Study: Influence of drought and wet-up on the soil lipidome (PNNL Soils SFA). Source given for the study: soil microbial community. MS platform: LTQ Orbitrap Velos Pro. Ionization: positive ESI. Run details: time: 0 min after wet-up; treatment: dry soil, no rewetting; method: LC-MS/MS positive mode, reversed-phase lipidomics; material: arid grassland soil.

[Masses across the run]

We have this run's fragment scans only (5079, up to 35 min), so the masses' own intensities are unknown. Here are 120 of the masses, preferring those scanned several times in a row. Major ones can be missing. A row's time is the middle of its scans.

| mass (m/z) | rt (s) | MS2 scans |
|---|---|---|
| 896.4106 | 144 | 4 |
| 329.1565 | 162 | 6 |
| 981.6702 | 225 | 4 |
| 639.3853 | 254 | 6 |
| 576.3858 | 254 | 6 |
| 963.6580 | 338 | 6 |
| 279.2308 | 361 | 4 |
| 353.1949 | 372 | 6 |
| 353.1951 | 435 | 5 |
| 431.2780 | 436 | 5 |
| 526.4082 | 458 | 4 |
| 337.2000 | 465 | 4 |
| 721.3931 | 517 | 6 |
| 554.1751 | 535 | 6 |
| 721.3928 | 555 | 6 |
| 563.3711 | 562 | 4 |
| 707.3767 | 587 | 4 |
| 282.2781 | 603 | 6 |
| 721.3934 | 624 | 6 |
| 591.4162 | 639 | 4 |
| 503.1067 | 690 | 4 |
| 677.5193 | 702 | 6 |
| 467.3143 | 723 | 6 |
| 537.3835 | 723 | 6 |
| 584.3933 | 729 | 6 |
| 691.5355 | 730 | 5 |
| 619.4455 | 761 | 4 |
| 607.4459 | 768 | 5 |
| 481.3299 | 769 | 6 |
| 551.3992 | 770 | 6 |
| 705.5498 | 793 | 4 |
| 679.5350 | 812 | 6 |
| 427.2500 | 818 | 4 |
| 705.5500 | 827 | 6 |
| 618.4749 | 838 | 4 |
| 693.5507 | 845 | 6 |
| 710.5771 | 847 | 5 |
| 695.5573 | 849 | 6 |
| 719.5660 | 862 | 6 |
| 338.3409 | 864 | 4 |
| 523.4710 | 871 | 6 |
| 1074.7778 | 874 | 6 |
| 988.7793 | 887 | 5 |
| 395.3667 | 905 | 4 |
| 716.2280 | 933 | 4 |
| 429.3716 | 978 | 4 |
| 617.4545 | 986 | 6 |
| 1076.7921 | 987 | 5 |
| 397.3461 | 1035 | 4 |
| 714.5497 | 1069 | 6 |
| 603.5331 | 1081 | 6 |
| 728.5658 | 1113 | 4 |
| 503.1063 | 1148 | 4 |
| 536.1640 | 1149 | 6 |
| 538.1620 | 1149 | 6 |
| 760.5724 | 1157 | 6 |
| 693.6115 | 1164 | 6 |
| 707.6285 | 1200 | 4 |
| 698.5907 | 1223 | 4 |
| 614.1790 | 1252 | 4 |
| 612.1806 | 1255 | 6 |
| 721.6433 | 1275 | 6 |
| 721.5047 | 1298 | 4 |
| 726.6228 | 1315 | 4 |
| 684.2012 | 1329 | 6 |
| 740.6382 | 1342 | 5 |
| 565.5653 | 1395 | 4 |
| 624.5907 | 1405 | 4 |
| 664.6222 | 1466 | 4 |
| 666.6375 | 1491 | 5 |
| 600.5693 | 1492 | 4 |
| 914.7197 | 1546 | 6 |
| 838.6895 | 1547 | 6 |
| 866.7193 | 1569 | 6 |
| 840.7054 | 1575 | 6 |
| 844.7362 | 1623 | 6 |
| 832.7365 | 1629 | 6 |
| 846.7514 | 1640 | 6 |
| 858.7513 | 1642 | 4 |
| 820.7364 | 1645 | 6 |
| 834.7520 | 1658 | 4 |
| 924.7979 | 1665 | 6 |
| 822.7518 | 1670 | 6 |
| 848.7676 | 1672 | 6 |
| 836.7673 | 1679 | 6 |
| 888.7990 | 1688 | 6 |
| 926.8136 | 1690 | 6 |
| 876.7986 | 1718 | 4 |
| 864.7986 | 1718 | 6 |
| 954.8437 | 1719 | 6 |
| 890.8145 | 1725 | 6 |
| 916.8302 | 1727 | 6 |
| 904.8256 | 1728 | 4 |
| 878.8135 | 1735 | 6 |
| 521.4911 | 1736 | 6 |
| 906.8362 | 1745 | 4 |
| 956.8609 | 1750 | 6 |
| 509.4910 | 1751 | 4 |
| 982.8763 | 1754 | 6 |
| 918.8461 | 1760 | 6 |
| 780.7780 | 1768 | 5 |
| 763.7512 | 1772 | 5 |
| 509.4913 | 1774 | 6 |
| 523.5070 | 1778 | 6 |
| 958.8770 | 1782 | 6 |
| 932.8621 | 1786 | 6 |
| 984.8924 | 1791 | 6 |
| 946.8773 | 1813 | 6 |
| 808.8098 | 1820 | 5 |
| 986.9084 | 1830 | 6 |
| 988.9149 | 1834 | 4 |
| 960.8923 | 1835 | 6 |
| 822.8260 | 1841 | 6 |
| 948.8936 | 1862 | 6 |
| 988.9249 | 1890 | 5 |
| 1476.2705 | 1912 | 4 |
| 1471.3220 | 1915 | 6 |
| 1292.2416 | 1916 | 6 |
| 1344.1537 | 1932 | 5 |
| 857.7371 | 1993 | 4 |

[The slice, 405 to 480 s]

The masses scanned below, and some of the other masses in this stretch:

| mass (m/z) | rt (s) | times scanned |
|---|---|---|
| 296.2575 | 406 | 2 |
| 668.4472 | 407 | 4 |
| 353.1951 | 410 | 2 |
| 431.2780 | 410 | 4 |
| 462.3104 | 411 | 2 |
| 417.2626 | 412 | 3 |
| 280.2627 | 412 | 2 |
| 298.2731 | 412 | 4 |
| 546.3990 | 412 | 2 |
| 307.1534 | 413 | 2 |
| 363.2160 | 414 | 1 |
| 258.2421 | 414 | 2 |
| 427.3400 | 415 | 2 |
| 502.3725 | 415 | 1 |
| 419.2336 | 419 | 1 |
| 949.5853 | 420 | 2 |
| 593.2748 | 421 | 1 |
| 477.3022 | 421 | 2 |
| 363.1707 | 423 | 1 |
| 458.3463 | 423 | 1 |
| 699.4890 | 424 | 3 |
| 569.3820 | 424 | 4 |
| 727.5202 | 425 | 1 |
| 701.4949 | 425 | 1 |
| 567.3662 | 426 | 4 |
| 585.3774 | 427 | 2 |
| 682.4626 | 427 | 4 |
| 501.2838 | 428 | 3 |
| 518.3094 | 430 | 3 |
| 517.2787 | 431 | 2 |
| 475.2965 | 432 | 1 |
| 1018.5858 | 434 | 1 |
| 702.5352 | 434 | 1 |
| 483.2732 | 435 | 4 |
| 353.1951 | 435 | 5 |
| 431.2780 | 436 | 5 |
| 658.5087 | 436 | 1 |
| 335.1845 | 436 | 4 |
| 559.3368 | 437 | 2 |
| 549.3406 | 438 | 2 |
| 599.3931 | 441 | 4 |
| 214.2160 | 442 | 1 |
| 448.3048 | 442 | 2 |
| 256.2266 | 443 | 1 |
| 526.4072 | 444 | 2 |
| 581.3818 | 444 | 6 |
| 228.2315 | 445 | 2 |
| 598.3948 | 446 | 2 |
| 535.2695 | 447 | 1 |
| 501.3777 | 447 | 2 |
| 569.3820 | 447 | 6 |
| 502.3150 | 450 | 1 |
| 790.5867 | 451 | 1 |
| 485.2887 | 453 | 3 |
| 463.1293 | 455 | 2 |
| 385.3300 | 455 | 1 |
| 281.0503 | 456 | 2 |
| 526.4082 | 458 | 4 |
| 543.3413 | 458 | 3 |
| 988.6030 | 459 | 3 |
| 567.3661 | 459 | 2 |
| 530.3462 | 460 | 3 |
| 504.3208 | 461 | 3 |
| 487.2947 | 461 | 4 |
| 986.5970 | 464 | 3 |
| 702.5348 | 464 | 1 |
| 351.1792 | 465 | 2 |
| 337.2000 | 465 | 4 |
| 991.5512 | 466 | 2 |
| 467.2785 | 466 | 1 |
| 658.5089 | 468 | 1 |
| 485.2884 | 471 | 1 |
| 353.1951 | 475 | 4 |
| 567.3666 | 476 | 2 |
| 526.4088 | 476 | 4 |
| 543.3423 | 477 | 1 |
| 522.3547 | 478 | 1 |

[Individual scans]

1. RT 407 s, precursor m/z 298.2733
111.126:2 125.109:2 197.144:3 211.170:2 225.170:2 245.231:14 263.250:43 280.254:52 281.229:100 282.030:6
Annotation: Ion formula probably C18H36NO2+. Some main peaks are unassigned, so the spectrum may be mixed.

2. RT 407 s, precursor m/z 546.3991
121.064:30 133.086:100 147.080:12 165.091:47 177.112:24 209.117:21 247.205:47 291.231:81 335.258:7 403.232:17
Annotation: Tentatively CCCCCCCCCc1ccc(OCCOCCOCCOCCOCCOCCOCCO)cc1 or a related isomer (C29H52O8, [M+NH4]+). Confidence 0.51.
Peak formulas, by exact mass:
121.064 = C8H9O+
147.080 = C10H11O+
165.091 = C10H13O2+
209.117 = C12H17O3+
247.205 = C17H27O+
291.231 = C19H31O2+
403.232 = C20H35O8+
Chance of each structure for C29H52O8 [M+NH4]+:
CCCCCCCCCc1ccc(OCCOCCOCCOCCOCCOCCOCCO)cc1 21%
CCCCCCC(C)(C)c1ccc(OCCOCCOCCOCCOCCOCCOCCO)cc1 17%
something else 62%

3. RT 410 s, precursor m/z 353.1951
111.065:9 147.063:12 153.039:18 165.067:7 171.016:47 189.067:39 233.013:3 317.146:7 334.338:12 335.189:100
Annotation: The ion is C19H29O6+. A better scan would help confirm this.

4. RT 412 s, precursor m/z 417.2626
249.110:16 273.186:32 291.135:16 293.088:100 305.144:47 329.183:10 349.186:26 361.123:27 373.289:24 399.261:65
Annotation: The ion is C25H37O5+. A better scan would help confirm this. Some main peaks are unassigned, so the spectrum may be mixed.

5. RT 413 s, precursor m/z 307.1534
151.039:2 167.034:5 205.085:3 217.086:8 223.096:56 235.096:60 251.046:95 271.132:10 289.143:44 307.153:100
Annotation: Ion C17H23O5+, likely [M+H]+ of C17H22O5; structure open. Confidence 0.85.
Peak formulas, by exact mass:
167.034 = C8H7O4+
217.086 = C13H13O3+ (loss of C4H10O2)
223.096 = C12H15O4+ (loss of C5H8O)
235.096 = C13H15O4+ (loss of C4H8O)
271.132 = C17H19O3+ (loss of 2 H2O)
289.143 = C17H21O4+ (loss of H2O)
307.153 = precursor

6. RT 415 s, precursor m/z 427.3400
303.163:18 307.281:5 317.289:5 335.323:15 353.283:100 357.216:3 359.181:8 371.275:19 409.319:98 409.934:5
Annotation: Ion formula probably C25H47O5+. A better scan would help confirm this. Some main peaks are unassigned, so the spectrum may be mixed.

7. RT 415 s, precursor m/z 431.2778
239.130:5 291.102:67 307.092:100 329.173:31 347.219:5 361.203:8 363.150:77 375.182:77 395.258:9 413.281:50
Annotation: The ion is C26H39O5+. A better scan would help confirm this. Some main peaks are unassigned, so the spectrum may be mixed.

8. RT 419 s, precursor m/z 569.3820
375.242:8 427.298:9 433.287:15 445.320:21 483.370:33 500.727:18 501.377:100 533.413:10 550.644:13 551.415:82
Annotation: The ion is C35H53O6+. A better scan would help confirm this. Some main peaks are unassigned, so the spectrum may be mixed.

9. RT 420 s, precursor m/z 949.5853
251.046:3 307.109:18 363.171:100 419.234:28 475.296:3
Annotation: Ion formula probably C56H87O8P2+. Confidence 0.76.
Peak formulas, by exact mass:
307.109 = C16H20O4P+
363.171 = C20H28O4P+
419.234 = C24H36O4P+

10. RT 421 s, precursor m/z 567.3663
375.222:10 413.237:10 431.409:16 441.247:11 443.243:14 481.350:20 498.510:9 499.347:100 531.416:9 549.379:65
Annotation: The ion is C35H51O6+. A better scan would help confirm this. Some main peaks are unassigned, so the spectrum may be mixed.

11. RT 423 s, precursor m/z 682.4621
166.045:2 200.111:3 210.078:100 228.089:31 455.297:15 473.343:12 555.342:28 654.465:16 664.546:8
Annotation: Tentatively Enniatin A, CCC(C)C1C(=O)OC(C(C)C)C(=O)N(C)C(C(C)CC)C(=O)OC(C(C)C)C(=O)N(C)C(C(C)CC)C(=O)OC(C(C)C)C(=O)N1C or a related isomer (C36H63N3O9, [M+H]+). Confidence 0.70. Class: Peptidomimetics. A better scan would help confirm this.
Peak formulas, by exact mass:
210.078 = C13H10N2O+•
228.089 = C13H12N2O2+•
455.297 = C20H43N2O9+
654.465 = C35H64N3O8+ (loss of CO)

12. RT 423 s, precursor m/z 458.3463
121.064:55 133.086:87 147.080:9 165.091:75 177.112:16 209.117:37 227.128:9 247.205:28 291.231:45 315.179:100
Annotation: Ion C25H48NO6+, likely [M+NH4]+ of C25H44O6; structure open. Confidence 1.00.
Peak formulas, by exact mass:
121.064 = C8H9O+
147.080 = C10H11O+
165.091 = C10H13O2+
209.117 = C12H17O3+
227.128 = C12H19O4+
247.205 = C17H27O+
315.179 = C16H27O6+
Chance of each structure for C25H44O6 [M+NH4]+:
CCCCCCC(C)(C)c1ccc(OCCOCCOCCOCCOCCO)cc1 43%
CCCCCCCCCc1ccc(OCCOCCOCCOCCOCCO)cc1 11%
CCCCCC(C)(CC)c1ccc(OCCOCCOCCOCCOCCO)cc1 4%
CCC(C)CCC(CC)c1ccc(OCCOCCOCCOCCOCCO)cc1 4%
something else 38%

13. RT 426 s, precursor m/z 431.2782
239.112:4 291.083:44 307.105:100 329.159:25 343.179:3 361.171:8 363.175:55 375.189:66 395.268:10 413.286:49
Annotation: The ion is C26H39O5+. A better scan would help confirm this. Some main peaks are unassigned, so the spectrum may be mixed.

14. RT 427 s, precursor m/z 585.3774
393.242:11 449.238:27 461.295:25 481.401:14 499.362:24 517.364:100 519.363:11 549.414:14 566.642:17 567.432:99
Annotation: The ion is C35H53O7+. A better scan would help confirm this. Some main peaks are unassigned, so the spectrum may be mixed.

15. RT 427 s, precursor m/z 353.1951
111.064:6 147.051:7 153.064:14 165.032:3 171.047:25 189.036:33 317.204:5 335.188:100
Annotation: The ion is C19H29O6+. A better scan would help confirm this.

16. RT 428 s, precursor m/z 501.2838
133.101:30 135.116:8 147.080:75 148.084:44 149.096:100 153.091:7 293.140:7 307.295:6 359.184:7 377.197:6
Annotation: Ion C29H41O7+, likely [M+H]+ of C29H40O7; structure open. Confidence 0.74.
Peak formulas, by exact mass:
133.101 = C10H13+
135.116 = C10H15+
147.080 = C10H11O+
149.096 = C10H13O+
153.091 = C9H13O2+
359.184 = C21H27O5+

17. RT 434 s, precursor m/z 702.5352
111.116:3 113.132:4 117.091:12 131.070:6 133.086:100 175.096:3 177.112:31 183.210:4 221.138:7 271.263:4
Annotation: Ion C35H76NO12+, likely [M+NH4]+ of C35H72O12; structure open. Confidence 0.97.
Peak formulas, by exact mass:
117.091 = C6H13O2+
131.070 = C6H11O3+
133.086 = C6H13O3+
177.112 = C8H17O4+
183.210 = C13H27+
221.138 = C10H21O5+
Chance of each structure for C35H72O12 [M+NH4]+:
CCCCCCCCCCCCCOCCOCCOCCOCCOCCOCCOCCOCCOCCOCCOCCO 13%
CC(C)CCCCCCCCCCOCCOCCOCCOCCOCCOCCOCCOCCOCCOCCOCCO 11%
something else 76%

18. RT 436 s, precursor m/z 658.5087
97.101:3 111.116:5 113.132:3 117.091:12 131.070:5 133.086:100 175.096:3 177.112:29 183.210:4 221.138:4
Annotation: Ion C33H72NO11+, likely [M+NH4]+ of C33H68O11; structure open. Confidence 0.97. Class: Organooxygen compounds.
Peak formulas, by exact mass:
111.116 = C8H15+
117.091 = C6H13O2+
131.070 = C6H11O3+
133.086 = C6H13O3+
177.112 = C8H17O4+
Chance of each structure for C33H68O11 [M+NH4]+:
CC(C)CCCCCCCCCCOCCOCCOCCOCCOCCOCCOCCOCCOCCOCCO 24%
C13-Alcohol-10-ethoxylate, CCCCCCCCCCCCCOCCOCCOCCOCCOCCOCCOCCOCCOCCOCCO 20%
something else 56%

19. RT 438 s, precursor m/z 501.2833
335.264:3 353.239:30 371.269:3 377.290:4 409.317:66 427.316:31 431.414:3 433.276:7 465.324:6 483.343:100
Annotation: Ion formula probably C29H41O7+. A better scan would help confirm this. Some main peaks are unassigned, so the spectrum may be mixed.

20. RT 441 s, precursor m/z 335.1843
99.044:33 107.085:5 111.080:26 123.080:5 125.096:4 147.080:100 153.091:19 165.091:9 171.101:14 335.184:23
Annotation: Ion formula probably C19H27O5+. Confidence 0.52.
Peak formulas, by exact mass:
99.044 = C5H7O2+
107.085 = C8H11+
111.080 = C7H11O+
123.080 = C8H11O+
147.080 = C10H11O+
153.091 = C9H13O2+
165.091 = C10H13O2+
171.101 = C9H15O3+
335.184 = precursor

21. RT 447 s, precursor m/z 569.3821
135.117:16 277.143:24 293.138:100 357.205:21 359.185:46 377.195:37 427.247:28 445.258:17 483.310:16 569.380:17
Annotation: Ion C35H53O6+, likely [M+H]+ of C35H52O6; structure open. Confidence 0.94.
Peak formulas, by exact mass:
135.117 = C10H15+
277.143 = C16H21O4+
293.138 = C16H21O5+
357.205 = C22H29O4+
359.185 = C21H27O5+
377.195 = C21H29O6+
427.247 = C26H35O5+
445.258 = C26H37O6+
483.310 = C30H43O5+ (loss of C5H10O)
569.380 = precursor

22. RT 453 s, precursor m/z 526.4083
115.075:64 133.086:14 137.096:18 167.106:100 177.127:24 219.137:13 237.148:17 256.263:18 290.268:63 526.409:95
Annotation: Ion formula probably C30H56NO6+. Confidence 0.85.
Peak formulas, by exact mass:
115.075 = C6H11O2+
137.096 = C9H13O+
167.106 = C10H15O2+
177.127 = C12H17O+
219.137 = C14H19O2+
237.148 = C14H21O3+
256.263 = C16H34NO+
290.268 = C16H36NO3+
526.409 = precursor

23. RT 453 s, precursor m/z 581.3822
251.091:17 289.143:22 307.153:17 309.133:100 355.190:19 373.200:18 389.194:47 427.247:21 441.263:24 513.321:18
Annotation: Ion formula probably C36H53O6+. Confidence 0.58.
Peak formulas, by exact mass:
251.091 = C13H15O5+
289.143 = C17H21O4+
307.153 = C17H23O5+
309.133 = C16H21O6+
355.190 = C22H27O4+
373.200 = C22H29O5+
389.194 = C22H29O6+
427.247 = C26H35O5+
441.263 = C27H37O5+
513.321 = C31H45O6+ (loss of C5H8)

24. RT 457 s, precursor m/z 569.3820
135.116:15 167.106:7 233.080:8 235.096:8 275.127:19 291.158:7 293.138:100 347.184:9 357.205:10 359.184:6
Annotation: Ion C35H53O6+, likely [M+H]+ of C35H52O6; structure open. Confidence 0.92.
Peak formulas, by exact mass:
135.116 = C10H15+
167.106 = C10H15O2+
233.080 = C13H13O4+
235.096 = C13H15O4+
275.127 = C16H19O4+
291.158 = C17H23O4+
293.138 = C16H21O5+
347.184 = C20H27O5+
357.205 = C22H29O4+
359.184 = C21H27O5+

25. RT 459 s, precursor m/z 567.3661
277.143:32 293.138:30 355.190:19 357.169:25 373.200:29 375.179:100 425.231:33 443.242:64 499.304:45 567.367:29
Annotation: The ion is C35H51O6+. Confidence 0.96.
Peak formulas, by exact mass:
277.143 = C16H21O4+
293.138 = C16H21O5+
355.190 = C22H27O4+
357.169 = C21H25O5+
373.200 = C22H29O5+
375.179 = C21H27O6+
425.231 = C26H33O5+
443.242 = C26H35O6+
499.304 = C30H43O6+ (loss of C5H8)
567.367 = precursor

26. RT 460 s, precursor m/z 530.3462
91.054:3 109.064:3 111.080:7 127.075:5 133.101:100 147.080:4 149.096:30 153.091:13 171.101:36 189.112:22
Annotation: The ion is C31H48NO6+. Confidence 0.92.
Peak formulas, by exact mass:
111.080 = C7H11O+
127.075 = C7H11O2+
133.101 = C10H13+
149.096 = C10H13O+
153.091 = C9H13O2+
171.101 = C9H15O3+
189.112 = C9H17O4+

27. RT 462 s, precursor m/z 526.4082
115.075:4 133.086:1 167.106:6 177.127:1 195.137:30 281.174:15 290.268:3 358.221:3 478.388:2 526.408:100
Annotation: Ion formula probably C30H56NO6+. Confidence 0.66.
Peak formulas, by exact mass:
115.075 = C6H11O2+
167.106 = C10H15O2+
177.127 = C12H17O+
195.137 = C12H19O2+
281.174 = C16H25O4+
290.268 = C16H36NO3+
358.221 = C18H32NO6+
478.388 = C29H52NO4+ (loss of CH4O2)
526.408 = precursor

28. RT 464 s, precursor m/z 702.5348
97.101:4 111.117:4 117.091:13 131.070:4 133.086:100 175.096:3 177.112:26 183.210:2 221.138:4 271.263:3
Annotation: Ion C35H76NO12+, likely [M+NH4]+ of C35H72O12; structure open. Confidence 0.98. Class: Organooxygen compounds.
Peak formulas, by exact mass:
97.101 = C7H13+
111.117 = C8H15+
117.091 = C6H13O2+
133.086 = C6H13O3+
177.112 = C8H17O4+
Chance of each structure for C35H72O12 [M+NH4]+:
CCCCCCCCCCCCCOCCOCCOCCOCCOCCOCCOCCOCCOCCOCCOCCO 18%
CC(C)CCCCCCCCCCOCCOCCOCCOCCOCCOCCOCCOCCOCCOCCOCCO 11%
something else 71%

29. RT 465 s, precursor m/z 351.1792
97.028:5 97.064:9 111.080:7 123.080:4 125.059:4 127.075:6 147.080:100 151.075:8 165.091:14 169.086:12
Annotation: The ion is C19H27O6+. Confidence 0.99.
Peak formulas, by exact mass:
97.028 = C5H5O2+
97.064 = C6H9O+
111.080 = C7H11O+
123.080 = C8H11O+
127.075 = C7H11O2+
147.080 = C10H11O+
151.075 = C9H11O2+
165.091 = C10H13O2+
169.086 = C9H13O3+

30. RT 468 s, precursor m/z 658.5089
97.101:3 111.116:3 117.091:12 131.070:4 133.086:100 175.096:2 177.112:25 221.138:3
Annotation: Ion C33H72NO11+, likely [M+NH4]+ of C33H68O11; structure open. Confidence 0.97. Class: Organooxygen compounds.
Peak formulas, by exact mass:
117.091 = C6H13O2+
133.086 = C6H13O3+
177.112 = C8H17O4+
Chance of each structure for C33H68O11 [M+NH4]+:
CC(C)CCCCCCCCCCOCCOCCOCCOCCOCCOCCOCCOCCOCCOCCO 24%
C13-Alcohol-10-ethoxylate, CCCCCCCCCCCCCOCCOCCOCCOCCOCCOCCOCCOCCOCCOCCO 20%
something else 56%

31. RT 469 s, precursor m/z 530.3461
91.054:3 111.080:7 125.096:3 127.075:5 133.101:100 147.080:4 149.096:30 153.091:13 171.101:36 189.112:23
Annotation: The ion is C31H48NO6+. Confidence 0.92.
Peak formulas, by exact mass:
111.080 = C7H11O+
127.075 = C7H11O2+
133.101 = C10H13+
149.096 = C10H13O+
153.091 = C9H13O2+
171.101 = C9H15O3+
189.112 = C9H17O4+

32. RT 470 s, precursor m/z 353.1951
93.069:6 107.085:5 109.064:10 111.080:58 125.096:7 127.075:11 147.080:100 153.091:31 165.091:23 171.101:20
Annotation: The ion is C19H29O6+. Confidence 0.97.
Peak formulas, by exact mass:
93.069 = C7H9+
107.085 = C8H11+
109.064 = C7H9O+
111.080 = C7H11O+
125.096 = C8H13O+
127.075 = C7H11O2+
147.080 = C10H11O+
153.091 = C9H13O2+
165.091 = C10H13O2+
171.101 = C9H15O3+

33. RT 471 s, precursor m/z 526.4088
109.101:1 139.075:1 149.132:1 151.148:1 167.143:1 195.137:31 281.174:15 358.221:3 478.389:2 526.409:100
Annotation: Ion formula probably C30H56NO6+. Confidence 0.66.
Peak formulas, by exact mass:
151.148 = C11H19+
195.137 = C12H19O2+
281.174 = C16H25O4+
358.221 = C18H32NO6+
478.389 = C29H52NO4+ (loss of CH4O2)
526.409 = precursor

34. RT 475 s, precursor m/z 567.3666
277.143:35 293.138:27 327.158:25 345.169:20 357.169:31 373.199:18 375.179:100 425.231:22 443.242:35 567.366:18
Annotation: The ion is C35H51O6+. Confidence 0.98.
Peak formulas, by exact mass:
277.143 = C16H21O4+
293.138 = C16H21O5+
327.158 = C20H23O4+
345.169 = C20H25O5+
357.169 = C21H25O5+
373.199 = C22H29O5+
375.179 = C21H27O6+
425.231 = C26H33O5+
443.242 = C26H35O6+
567.366 = precursor

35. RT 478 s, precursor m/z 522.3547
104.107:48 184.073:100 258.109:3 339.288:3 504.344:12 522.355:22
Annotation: [M+H]+ of LPC 18:1, C26H52NO7P (rule-based lipid annotation).
Peak formulas, by exact mass:
104.107 = C5H14NO+
184.073 = C5H15NO4P+
504.344 = C26H51NO6P+ (loss of H2O)
522.355 = precursor

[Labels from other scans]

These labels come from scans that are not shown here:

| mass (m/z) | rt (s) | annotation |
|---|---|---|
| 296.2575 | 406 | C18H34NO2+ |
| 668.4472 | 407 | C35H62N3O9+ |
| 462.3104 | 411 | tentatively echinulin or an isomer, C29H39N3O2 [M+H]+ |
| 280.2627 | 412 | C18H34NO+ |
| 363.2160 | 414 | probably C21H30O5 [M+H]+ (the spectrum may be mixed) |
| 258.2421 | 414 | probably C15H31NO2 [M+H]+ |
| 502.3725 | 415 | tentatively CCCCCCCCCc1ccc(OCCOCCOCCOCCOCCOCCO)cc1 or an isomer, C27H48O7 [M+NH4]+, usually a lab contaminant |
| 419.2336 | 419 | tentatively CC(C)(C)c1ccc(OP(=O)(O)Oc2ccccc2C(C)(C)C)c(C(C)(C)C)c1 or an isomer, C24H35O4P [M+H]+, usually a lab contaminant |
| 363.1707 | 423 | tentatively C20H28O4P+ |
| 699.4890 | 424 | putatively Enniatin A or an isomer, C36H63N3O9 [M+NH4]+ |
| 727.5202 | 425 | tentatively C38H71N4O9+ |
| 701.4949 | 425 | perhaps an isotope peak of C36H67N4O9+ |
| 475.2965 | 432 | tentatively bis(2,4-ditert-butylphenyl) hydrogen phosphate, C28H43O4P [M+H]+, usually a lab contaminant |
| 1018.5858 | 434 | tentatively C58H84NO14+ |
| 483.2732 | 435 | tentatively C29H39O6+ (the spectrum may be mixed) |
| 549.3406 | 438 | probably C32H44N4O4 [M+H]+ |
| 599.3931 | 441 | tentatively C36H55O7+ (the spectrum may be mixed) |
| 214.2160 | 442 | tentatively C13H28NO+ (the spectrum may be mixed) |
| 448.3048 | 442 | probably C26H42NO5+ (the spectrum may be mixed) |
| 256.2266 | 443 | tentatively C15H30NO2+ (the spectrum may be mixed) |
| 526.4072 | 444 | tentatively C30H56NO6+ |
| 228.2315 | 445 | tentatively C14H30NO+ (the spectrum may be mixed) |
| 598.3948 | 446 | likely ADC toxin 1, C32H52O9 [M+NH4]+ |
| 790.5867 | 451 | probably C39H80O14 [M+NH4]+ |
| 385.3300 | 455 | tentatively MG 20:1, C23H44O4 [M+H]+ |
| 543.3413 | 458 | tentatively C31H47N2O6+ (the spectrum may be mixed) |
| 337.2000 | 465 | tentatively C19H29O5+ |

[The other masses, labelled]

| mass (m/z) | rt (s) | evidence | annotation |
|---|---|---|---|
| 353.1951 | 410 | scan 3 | probably C19H29O6+ |
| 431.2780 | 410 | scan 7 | probably C26H39O5+ (the spectrum may be mixed) |
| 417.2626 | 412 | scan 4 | probably C25H37O5+ (the spectrum may be mixed) |
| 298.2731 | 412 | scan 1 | tentatively C18H36NO2+ (the spectrum may be mixed) |
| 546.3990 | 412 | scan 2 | tentatively CCCCCCCCCc1ccc(OCCOCCOCCOCCOCCOCCOCCO)cc1 or an isomer, C29H52O8 [M+NH4]+, usually a lab contaminant |
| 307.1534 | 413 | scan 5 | probably C17H22O5 [M+H]+ |
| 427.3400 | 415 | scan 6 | tentatively C25H47O5+ (the spectrum may be mixed) |
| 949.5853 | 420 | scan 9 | tentatively C56H87O8P2+ |
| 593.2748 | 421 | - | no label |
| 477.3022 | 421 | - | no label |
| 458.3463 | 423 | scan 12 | probably C25H44O6 [M+NH4]+, in a PEG-type series, so probably a contaminant |
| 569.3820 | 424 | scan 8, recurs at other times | probably C35H53O6+ (the spectrum may be mixed) (perhaps background, or a peak's tail) |
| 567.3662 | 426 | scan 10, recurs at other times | probably C35H51O6+ (the spectrum may be mixed) (perhaps background, or a peak's tail) |
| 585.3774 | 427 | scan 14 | probably C35H53O7+ (the spectrum may be mixed) |
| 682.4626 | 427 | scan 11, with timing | probably [M+H]+ of the molecule that gives 699.4890 (putatively Enniatin A or an isomer) |
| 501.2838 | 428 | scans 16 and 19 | probably C29H40O7 [M+H]+ |
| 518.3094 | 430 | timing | probably [M+NH4]+ of the molecule that gives 501.2838 (C29H40O7) |
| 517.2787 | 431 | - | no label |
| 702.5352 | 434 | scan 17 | probably C35H72O12 [M+NH4]+ |
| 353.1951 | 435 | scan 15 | probably C19H29O6+ |
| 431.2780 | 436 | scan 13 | probably C26H39O5+ (the spectrum may be mixed) |
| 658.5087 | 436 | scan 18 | probably C33H68O11 [M+NH4]+ |
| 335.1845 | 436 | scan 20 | tentatively C19H27O5+ |
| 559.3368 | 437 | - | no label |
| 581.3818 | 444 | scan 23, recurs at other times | tentatively C36H53O6+ (perhaps background, or a peak's tail) |
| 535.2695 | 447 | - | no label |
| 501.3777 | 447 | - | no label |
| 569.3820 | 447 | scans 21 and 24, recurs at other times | probably C35H52O6 [M+H]+ (perhaps background, or a peak's tail) |
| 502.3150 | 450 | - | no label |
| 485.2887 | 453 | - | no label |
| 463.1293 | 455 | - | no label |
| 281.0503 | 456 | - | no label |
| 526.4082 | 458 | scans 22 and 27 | tentatively C30H56NO6+ |
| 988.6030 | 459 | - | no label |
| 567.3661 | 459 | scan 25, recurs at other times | C35H51O6+ (perhaps background, or a peak's tail) |
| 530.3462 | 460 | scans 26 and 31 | C31H48NO6+ |
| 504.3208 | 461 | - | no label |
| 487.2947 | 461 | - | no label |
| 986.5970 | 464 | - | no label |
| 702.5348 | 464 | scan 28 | probably C35H72O12 [M+NH4]+ |
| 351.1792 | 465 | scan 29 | C19H27O6+ |
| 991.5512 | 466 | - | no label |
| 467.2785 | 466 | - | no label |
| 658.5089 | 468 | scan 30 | probably C33H68O11 [M+NH4]+ |
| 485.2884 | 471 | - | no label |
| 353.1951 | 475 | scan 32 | C19H29O6+ |
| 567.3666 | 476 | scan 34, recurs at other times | C35H51O6+ (perhaps background, or a peak's tail) |
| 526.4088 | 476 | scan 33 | tentatively C30H56NO6+ |
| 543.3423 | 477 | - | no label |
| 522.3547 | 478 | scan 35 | LPC 18:1, C26H52NO7P [M+H]+ |

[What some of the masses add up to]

- At 424 s, 2 masses probably come from one molecule, putatively Enniatin A or an isomer (C36H63N3O9): 699.4890 [M+NH4]+ and 682.4626 [M+H]+.
- At 428 s, 2 masses probably come from one molecule, C29H40O7: 501.2838 [M+H]+ and 518.3094 [M+NH4]+.